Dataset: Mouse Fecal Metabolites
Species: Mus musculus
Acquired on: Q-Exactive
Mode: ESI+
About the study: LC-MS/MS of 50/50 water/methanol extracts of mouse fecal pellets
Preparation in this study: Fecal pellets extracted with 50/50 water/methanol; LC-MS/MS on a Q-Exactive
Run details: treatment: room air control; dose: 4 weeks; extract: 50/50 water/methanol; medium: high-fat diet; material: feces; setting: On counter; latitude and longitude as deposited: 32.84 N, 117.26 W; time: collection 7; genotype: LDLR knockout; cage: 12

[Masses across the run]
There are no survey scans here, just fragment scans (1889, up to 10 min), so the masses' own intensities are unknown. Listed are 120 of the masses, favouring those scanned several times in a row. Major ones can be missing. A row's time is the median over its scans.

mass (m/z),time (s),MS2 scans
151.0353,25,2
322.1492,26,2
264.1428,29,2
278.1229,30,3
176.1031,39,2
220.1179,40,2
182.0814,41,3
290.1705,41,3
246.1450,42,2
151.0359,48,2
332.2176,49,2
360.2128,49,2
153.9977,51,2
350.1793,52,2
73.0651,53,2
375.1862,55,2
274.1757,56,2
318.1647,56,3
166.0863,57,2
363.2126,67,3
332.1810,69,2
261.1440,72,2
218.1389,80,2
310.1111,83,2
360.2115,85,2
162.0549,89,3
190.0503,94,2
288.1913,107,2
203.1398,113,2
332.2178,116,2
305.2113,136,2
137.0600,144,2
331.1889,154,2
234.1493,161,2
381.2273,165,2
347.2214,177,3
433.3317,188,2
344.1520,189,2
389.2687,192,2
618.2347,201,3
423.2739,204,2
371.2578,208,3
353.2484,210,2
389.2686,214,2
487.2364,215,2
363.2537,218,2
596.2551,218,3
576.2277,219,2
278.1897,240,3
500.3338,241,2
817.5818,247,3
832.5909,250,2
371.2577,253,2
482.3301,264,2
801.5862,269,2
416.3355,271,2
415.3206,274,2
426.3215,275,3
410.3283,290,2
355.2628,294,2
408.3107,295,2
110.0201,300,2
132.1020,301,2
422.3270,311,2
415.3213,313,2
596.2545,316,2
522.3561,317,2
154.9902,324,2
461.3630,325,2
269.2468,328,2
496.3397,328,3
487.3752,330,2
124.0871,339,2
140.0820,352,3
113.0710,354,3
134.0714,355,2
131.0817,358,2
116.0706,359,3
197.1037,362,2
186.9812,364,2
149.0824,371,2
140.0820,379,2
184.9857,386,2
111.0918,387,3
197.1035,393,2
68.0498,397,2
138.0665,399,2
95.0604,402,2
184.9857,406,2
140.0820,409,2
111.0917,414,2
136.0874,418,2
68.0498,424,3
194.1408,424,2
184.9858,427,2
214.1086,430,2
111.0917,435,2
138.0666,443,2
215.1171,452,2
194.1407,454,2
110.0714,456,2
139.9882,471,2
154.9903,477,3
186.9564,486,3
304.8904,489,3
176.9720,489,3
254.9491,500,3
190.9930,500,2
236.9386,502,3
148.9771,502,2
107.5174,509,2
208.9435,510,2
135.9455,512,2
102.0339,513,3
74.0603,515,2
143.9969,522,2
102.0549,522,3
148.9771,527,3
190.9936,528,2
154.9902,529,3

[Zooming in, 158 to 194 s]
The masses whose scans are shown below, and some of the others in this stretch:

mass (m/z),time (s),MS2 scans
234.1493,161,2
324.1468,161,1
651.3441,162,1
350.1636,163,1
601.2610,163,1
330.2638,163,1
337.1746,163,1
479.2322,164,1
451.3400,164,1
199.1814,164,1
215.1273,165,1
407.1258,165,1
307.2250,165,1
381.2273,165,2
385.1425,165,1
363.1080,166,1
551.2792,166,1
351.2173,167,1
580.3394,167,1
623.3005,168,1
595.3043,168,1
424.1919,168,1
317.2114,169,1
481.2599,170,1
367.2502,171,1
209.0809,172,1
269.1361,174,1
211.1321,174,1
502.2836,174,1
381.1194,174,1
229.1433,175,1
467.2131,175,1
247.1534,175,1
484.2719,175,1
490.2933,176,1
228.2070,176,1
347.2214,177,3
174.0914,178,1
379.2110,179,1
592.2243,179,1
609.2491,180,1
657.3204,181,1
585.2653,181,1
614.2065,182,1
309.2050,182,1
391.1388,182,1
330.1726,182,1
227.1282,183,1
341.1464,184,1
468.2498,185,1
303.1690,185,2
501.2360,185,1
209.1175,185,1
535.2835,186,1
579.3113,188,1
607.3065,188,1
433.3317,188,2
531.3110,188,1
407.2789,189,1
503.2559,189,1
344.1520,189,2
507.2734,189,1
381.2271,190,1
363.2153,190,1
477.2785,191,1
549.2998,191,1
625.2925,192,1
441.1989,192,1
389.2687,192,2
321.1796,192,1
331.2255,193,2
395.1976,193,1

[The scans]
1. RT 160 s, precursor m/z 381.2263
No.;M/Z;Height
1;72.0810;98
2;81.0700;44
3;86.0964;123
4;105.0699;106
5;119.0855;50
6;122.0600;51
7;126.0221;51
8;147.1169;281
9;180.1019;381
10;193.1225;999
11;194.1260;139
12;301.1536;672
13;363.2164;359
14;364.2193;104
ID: Precursor loses H2O to 363.2164. Small ions: 147.1169 C11H15+, 105.0699 C8H9+, 86.0964 C5H12N+, 72.0810 C4H10N+.

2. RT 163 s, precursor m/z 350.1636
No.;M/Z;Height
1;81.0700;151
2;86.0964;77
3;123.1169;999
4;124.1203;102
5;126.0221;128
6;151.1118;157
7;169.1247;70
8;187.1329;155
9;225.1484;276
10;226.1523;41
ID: Small ions: 123.1169 C9H15+, 86.0964 C5H12N+, 81.0700 C6H9+. Candidate ion formulas, none certain: C15H28NO6S+, score 0.18.

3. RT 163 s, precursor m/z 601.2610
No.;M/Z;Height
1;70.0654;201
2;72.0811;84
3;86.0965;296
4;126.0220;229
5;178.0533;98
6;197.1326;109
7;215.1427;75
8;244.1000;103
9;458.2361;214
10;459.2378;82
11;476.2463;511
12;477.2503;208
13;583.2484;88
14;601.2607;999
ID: Tentative composition C28H42KN4O8+. This ion alone may not settle the call.
Peak formulas, by exact mass: 601.2607: precursor; 476.2463: C27H37KN2O3+•; 215.1427: C15H19O+; 197.1326: C15H17+; 86.0965: C5H12N+; 72.0811: C4H10N+; 70.0654: C4H8N+

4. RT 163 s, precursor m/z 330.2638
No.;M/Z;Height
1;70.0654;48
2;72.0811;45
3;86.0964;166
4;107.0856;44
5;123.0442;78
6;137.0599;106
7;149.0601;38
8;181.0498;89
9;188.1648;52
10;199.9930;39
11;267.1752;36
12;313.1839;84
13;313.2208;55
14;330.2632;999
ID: Small ions: 107.0856 C8H11+, 86.0964 C5H12N+, 72.0811 C4H10N+, 70.0654 C4H8N+. Possible markers: 86.0964 (leucine or isoleucine immonium), 70.0654 (proline immonium).

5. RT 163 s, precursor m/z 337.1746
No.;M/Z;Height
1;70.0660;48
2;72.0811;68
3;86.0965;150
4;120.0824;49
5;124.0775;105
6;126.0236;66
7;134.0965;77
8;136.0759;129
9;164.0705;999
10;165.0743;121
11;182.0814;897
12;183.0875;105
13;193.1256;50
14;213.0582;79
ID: Ion C17H25N2O5+, likely [M+H]+ of C17H24N2O5; structure open. This scan alone may not settle the call.
Peak formulas, by exact mass: 182.0814: C9H12NO3+; 164.0705: C9H10NO2+; 136.0759: C8H10NO+; 134.0965: C9H12N+; 86.0965: C5H12N+; 72.0811: C4H10N+; 70.0660: C4H8N+

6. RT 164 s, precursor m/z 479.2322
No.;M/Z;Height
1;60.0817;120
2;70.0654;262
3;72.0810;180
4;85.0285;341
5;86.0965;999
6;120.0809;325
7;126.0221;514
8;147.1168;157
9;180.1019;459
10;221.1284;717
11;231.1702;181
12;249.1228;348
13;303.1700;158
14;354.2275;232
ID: Small ions: 147.1168 C11H15+, 120.0809 C8H10N+, 86.0965 C5H12N+, 85.0285 C4H5O2+, 72.0810 C4H10N+, 70.0654 C4H8N+, 60.0817 C3H10N+. Possible markers: 120.0809 (phenylalanine immonium), 86.0965 (leucine or isoleucine immonium), 85.0285 (the acylcarnitine marker).

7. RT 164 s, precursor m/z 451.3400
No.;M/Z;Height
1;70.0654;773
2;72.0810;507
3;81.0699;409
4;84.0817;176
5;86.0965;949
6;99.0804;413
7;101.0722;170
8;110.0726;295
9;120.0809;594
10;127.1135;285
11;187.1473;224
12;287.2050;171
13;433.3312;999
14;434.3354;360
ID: Precursor loses H2O to 433.3312. Small ions: 120.0809 C8H10N+, 101.0722 C4H9N2O+, 86.0965 C5H12N+, 84.0817 C5H10N+, 81.0699 C6H9+, 72.0810 C4H10N+, 70.0654 C4H8N+. Possible markers: 120.0809 (phenylalanine immonium), 86.0965 (leucine or isoleucine immonium), 84.0817 (lysine or pipecolate immonium).

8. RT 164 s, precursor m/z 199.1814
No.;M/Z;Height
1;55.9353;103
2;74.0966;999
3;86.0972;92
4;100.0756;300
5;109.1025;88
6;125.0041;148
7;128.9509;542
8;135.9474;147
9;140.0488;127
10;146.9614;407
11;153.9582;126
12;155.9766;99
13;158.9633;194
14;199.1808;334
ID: Composition C11H23N2O+; not identified further. This scan alone may not settle the call. Some main peaks are unassigned, so the spectrum may be mixed.

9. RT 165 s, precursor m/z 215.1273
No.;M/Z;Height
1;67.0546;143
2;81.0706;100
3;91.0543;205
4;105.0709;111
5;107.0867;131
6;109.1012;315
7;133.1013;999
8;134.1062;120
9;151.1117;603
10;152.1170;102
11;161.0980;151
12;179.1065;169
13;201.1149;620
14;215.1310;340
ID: A weak lead: FA 11:2;O2, C11H18O4, [M+H]+.
Peak formulas, by exact mass: 179.1065: C11H15O2+ loss of 2 H2O; 151.1117: C10H15O+ loss of CH2O2 + H2O; 133.1013: C10H13+; 109.1012: C8H13+; 107.0867: C8H11+; 105.0709: C8H9+; 91.0543: C7H7+; 81.0706: C6H9+; 67.0546: C5H7+

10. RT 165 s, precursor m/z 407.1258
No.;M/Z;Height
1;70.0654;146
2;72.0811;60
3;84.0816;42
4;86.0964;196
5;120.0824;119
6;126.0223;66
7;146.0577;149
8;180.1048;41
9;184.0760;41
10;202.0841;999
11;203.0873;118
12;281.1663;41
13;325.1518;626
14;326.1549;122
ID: Small ions: 86.0964 C5H12N+, 72.0811 C4H10N+, 70.0654 C4H8N+.

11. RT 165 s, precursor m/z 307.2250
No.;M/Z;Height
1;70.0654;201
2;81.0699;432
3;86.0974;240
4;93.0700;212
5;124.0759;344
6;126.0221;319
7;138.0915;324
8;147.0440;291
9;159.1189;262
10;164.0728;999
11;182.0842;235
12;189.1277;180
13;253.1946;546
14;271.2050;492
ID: Precursor loses 2 H2O to 271.2050, 3 H2O to 253.1946. Small ions: 93.0700 C7H9+, 86.0974 C5H12N+, 81.0699 C6H9+, 70.0654 C4H8N+. Possible markers: 86.0974 (leucine or isoleucine immonium), 70.0654 (proline immonium).

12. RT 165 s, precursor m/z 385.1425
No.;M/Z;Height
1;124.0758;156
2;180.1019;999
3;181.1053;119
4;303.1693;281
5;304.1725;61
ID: Candidate ion formulas, none certain: C17H25N2O6S+, score 0.25.

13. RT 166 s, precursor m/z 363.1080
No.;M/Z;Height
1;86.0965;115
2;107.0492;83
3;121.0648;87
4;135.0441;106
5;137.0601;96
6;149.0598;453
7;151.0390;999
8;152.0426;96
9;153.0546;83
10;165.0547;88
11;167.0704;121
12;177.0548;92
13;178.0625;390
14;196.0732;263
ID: Small ions: 86.0965 C5H12N+. Candidate ion formulas, none certain: C19H15N4O4+, score 0.20.

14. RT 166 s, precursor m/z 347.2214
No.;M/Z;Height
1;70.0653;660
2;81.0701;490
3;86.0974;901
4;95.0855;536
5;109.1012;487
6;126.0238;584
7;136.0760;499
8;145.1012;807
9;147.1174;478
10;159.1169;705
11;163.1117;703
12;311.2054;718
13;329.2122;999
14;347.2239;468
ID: Precursor loses H2O to 329.2122. Small ions: 159.1169 C12H15+, 147.1174 C11H15+, 145.1012 C11H13+, 109.1012 C8H13+, 95.0855 C7H11+, 86.0974 C5H12N+, 81.0701 C6H9+, 70.0653 C4H8N+. Possible markers: 86.0974 (leucine or isoleucine immonium), 70.0653 (proline immonium).

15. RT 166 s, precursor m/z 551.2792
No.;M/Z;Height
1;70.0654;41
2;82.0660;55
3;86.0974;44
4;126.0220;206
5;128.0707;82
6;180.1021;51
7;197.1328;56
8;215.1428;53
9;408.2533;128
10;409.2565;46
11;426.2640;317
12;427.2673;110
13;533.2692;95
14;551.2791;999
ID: Precursor loses H2O to 533.2692. Small ions: 86.0974 C5H12N+, 82.0660 C5H8N+, 70.0654 C4H8N+. Candidate ion formulas, none certain: C28H43N2O7S+, score 0.28.

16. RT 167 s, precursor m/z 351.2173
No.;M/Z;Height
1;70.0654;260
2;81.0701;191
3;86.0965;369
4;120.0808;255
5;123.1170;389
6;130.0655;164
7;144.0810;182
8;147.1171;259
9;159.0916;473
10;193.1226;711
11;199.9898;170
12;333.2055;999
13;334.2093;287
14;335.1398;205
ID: Precursor loses H2O to 333.2055. Small ions: 159.0916 C10H11N2+, 147.1171 C11H15+, 144.0810 C10H10N+, 130.0655 C9H8N+, 123.1170 C9H15+, 120.0808 C8H10N+, 86.0965 C5H12N+, 81.0701 C6H9+, 70.0654 C4H8N+. Possible markers: 159.0916 (tryptophan immonium), 130.0655 (indole methylene), 120.0808 (phenylalanine immonium).

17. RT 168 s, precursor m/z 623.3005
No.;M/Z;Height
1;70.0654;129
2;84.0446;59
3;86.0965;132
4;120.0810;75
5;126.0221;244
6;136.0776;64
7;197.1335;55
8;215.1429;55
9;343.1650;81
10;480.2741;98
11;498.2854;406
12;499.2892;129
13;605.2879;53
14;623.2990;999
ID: Precursor loses H2O to 605.2879. Small ions: 120.0810 C8H10N+, 86.0965 C5H12N+, 84.0446 C4H6NO+, 70.0654 C4H8N+. Possible markers: 120.0810 (phenylalanine immonium), 86.0965 (leucine or isoleucine immonium), 70.0654 (proline immonium).

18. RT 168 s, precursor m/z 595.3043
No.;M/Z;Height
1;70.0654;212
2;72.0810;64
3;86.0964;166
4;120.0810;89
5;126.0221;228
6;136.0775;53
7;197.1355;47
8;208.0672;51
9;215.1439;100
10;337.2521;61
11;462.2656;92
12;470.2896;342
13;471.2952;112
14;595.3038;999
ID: Small ions: 120.0810 C8H10N+, 86.0964 C5H12N+, 72.0810 C4H10N+, 70.0654 C4H8N+. Possible markers: 120.0810 (phenylalanine immonium), 86.0964 (leucine or isoleucine immonium), 70.0654 (proline immonium).

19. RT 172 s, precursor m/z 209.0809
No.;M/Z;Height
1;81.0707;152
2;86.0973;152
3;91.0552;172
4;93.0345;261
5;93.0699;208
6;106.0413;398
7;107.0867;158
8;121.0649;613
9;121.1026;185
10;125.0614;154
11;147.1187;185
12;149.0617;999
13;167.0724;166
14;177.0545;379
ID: Precursor loses CH4O to 177.0545. Small ions: 107.0867 C8H11+, 93.0699 C7H9+, 93.0345 C6H5O+, 91.0552 C7H7+, 81.0707 C6H9+. Possible markers: 91.0552 (benzyl or tropylium).

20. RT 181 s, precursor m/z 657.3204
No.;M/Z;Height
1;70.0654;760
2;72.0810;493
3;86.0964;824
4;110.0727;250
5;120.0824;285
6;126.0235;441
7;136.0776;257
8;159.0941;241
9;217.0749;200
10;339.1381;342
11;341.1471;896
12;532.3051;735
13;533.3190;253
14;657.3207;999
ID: Small ions: 86.0964 C5H12N+, 72.0810 C4H10N+, 70.0654 C4H8N+. Possible markers: 86.0964 (leucine or isoleucine immonium), 70.0654 (proline immonium).

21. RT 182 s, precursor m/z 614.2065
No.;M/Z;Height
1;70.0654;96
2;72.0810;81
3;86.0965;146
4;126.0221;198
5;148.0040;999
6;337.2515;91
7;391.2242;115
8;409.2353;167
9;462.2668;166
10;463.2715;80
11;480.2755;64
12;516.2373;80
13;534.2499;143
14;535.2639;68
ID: Ion C26H41NNaO10S2+, likely [M+Na]+ of C26H41NO10S2; structure open. Likely class: Steroids and steroid derivatives. This ion alone may not settle the call.
Peak formulas, by exact mass: 534.2499: C26H41NNaO7S+ loss of SO3; 516.2373: C26H39NNaO6S+ loss of H2O4S; 409.2353: C24H34NaO4+; 126.0221: C2H8NO3S+; 86.0965: C5H12N+; 72.0810: C4H10N+; 70.0654: C4H8N+

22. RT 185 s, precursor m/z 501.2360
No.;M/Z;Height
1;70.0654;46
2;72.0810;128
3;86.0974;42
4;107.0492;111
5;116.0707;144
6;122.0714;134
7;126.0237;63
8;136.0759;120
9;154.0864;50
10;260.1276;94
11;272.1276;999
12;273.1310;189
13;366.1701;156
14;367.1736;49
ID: Small ions: 116.0707 C5H10NO2+, 72.0810 C4H10N+.

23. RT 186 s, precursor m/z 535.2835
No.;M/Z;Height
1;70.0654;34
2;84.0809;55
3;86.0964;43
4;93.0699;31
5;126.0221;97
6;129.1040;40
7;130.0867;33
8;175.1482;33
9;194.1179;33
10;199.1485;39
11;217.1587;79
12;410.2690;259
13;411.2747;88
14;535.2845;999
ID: Small ions: 93.0699 C7H9+, 86.0964 C5H12N+, 84.0809 C5H10N+, 70.0654 C4H8N+. Possible markers: 86.0964 (leucine or isoleucine immonium), 84.0809 (lysine or pipecolate immonium).

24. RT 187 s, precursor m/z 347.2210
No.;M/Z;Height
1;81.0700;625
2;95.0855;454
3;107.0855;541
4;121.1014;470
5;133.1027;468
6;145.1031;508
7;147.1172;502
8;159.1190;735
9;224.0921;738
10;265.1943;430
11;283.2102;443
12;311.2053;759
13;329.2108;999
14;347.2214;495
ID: Precursor loses H2O to 329.2108. Small ions: 147.1172 C11H15+, 121.1014 C9H13+, 107.0855 C8H11+, 95.0855 C7H11+, 81.0700 C6H9+.

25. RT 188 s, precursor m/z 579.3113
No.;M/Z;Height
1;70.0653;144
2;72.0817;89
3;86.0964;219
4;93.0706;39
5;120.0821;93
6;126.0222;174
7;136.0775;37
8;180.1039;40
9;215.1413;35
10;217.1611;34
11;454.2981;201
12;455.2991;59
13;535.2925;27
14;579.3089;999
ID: Small ions: 93.0706 C7H9+, 86.0964 C5H12N+, 72.0817 C4H10N+, 70.0653 C4H8N+. Possible markers: 86.0964 (leucine or isoleucine immonium), 70.0653 (proline immonium).

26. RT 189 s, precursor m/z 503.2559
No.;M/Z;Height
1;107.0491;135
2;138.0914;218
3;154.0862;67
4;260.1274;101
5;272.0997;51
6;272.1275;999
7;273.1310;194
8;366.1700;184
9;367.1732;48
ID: Candidate ion formulas, none certain: C27H39N2O5S+, score 0.10.

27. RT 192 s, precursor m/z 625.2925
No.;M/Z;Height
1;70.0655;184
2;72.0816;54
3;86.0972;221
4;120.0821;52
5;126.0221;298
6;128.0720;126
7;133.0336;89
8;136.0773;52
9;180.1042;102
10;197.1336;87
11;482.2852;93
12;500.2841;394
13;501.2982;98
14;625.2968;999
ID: Small ions: 86.0972 C5H12N+, 72.0816 C4H10N+, 70.0655 C4H8N+. Possible markers: 86.0972 (leucine or isoleucine immonium), 70.0655 (proline immonium).

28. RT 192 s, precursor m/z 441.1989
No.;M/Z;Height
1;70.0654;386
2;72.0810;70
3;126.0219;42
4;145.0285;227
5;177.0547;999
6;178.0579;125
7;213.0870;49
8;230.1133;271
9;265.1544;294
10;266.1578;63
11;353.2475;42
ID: [M+H]+ of C24H28N2O6; a weak lead is Diferuloyl putrescine, COc1cc(C=CC(=O)NCCCCNC(=O)C=Cc2ccc(O)c(OC)c2)ccc1O or something close to it. This scan alone may not settle the call.
Structure candidates for C24H28N2O6 [M+H]+, most likely first: Diferuloyl putrescine, COc1cc(C=CC(=O)NCCCCNC(=O)C=Cc2ccc(O)c(OC)c2)ccc1O, p=0.35; COc1cc(C=CC(=O)N(CCCCN)C(=O)C=Cc2ccc(O)c(OC)c2)ccc1O, p=0.06; other, p=0.59
Peak formulas, by exact mass: 265.1544: C14H21N2O3+; 213.0870: C9H13N2O4+; 177.0547: C10H9O3+; 145.0285: C9H5O2+; 72.0810: C4H10N+; 70.0654: C4H8N+

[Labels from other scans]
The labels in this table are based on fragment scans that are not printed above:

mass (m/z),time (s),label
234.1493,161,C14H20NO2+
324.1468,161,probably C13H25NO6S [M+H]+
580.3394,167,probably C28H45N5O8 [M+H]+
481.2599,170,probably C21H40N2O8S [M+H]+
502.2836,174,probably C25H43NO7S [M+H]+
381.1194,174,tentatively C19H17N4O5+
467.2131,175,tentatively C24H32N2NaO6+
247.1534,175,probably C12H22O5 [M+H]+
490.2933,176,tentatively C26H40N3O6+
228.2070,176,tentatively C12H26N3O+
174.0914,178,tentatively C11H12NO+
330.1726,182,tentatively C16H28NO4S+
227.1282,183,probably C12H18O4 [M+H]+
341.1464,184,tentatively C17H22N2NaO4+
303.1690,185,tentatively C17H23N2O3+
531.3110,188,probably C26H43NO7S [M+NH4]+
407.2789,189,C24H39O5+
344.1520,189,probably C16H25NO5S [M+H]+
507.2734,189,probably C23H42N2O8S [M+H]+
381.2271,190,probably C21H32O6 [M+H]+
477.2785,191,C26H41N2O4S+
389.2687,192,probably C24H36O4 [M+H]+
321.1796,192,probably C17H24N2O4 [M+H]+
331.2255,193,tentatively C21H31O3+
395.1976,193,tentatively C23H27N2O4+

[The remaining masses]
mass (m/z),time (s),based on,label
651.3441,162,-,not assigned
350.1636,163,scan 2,not assigned
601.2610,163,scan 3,tentatively C28H42KN4O8+
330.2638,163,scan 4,not assigned
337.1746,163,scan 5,probably C17H24N2O5 [M+H]+
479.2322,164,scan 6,not assigned
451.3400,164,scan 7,not assigned
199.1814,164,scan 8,probably C11H23N2O+ (the spectrum may be mixed)
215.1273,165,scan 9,"tentatively FA 11:2;O2, C11H18O4 [M+H]+"
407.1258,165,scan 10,not assigned
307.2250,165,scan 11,not assigned
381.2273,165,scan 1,not assigned
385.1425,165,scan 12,not assigned
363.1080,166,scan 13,not assigned
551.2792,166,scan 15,not assigned
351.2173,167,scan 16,not assigned
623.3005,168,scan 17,not assigned
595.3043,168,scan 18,not assigned
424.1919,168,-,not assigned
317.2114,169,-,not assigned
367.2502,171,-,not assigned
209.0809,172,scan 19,not assigned
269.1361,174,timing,probably [M+Na]+ of the molecule that gives 247.1534 (C12H22O5)
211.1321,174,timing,probably [M+H-2H2O]+ of the molecule that gives 247.1534 (C12H22O5)
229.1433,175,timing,probably [M+H-H2O]+ of the molecule that gives 247.1534 (C12H22O5)
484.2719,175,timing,probably [M+H-H2O]+ of the molecule that gives 502.2836 (C25H43NO7S)
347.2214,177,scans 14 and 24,not assigned
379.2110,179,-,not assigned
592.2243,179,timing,probably [M+H]+ of the molecule that gives 614.2065 (C26H41NO10S2)
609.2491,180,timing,probably [M+NH4]+ of the molecule that gives 614.2065 (C26H41NO10S2)
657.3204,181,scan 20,not assigned
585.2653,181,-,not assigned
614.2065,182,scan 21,probably C26H41NO10S2 [M+Na]+
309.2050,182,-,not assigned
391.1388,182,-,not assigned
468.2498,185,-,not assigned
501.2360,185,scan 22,not assigned
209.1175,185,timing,probably [M+H-H2O]+ of the molecule that gives 227.1282 (C12H18O4)
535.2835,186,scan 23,not assigned
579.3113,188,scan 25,not assigned
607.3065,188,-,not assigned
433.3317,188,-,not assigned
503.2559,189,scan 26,not assigned
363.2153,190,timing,probably [M+H-H2O]+ of the molecule that gives 381.2271 (C21H32O6)
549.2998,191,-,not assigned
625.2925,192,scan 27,not assigned
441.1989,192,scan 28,"tentatively Diferuloyl putrescine or an isomer, C24H28N2O6 [M+H]+"

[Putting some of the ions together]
- At 174 s, 2 masses probably come from one molecule, C25H43NO7S: 502.2836 [M+H]+ and 484.2719 [M+H-H2O]+.
- At 175 s, 4 masses probably come from one molecule, C12H22O5: 247.1534 [M+H]+, 269.1361 [M+Na]+, 229.1433 [M+H-H2O]+ and 211.1321 [M+H-2H2O]+.
- At 182 s, 3 masses probably come from one molecule, C26H41NO10S2: 614.2065 [M+Na]+, 592.2243 [M+H]+ and 609.2491 [M+NH4]+.
- At 183 s, 2 masses probably come from one molecule, C12H18O4: 227.1282 [M+H]+ and 209.1175 [M+H-H2O]+.
- At 190 s, 2 masses probably come from one molecule, C21H32O6: 381.2271 [M+H]+ and 363.2153 [M+H-H2O]+.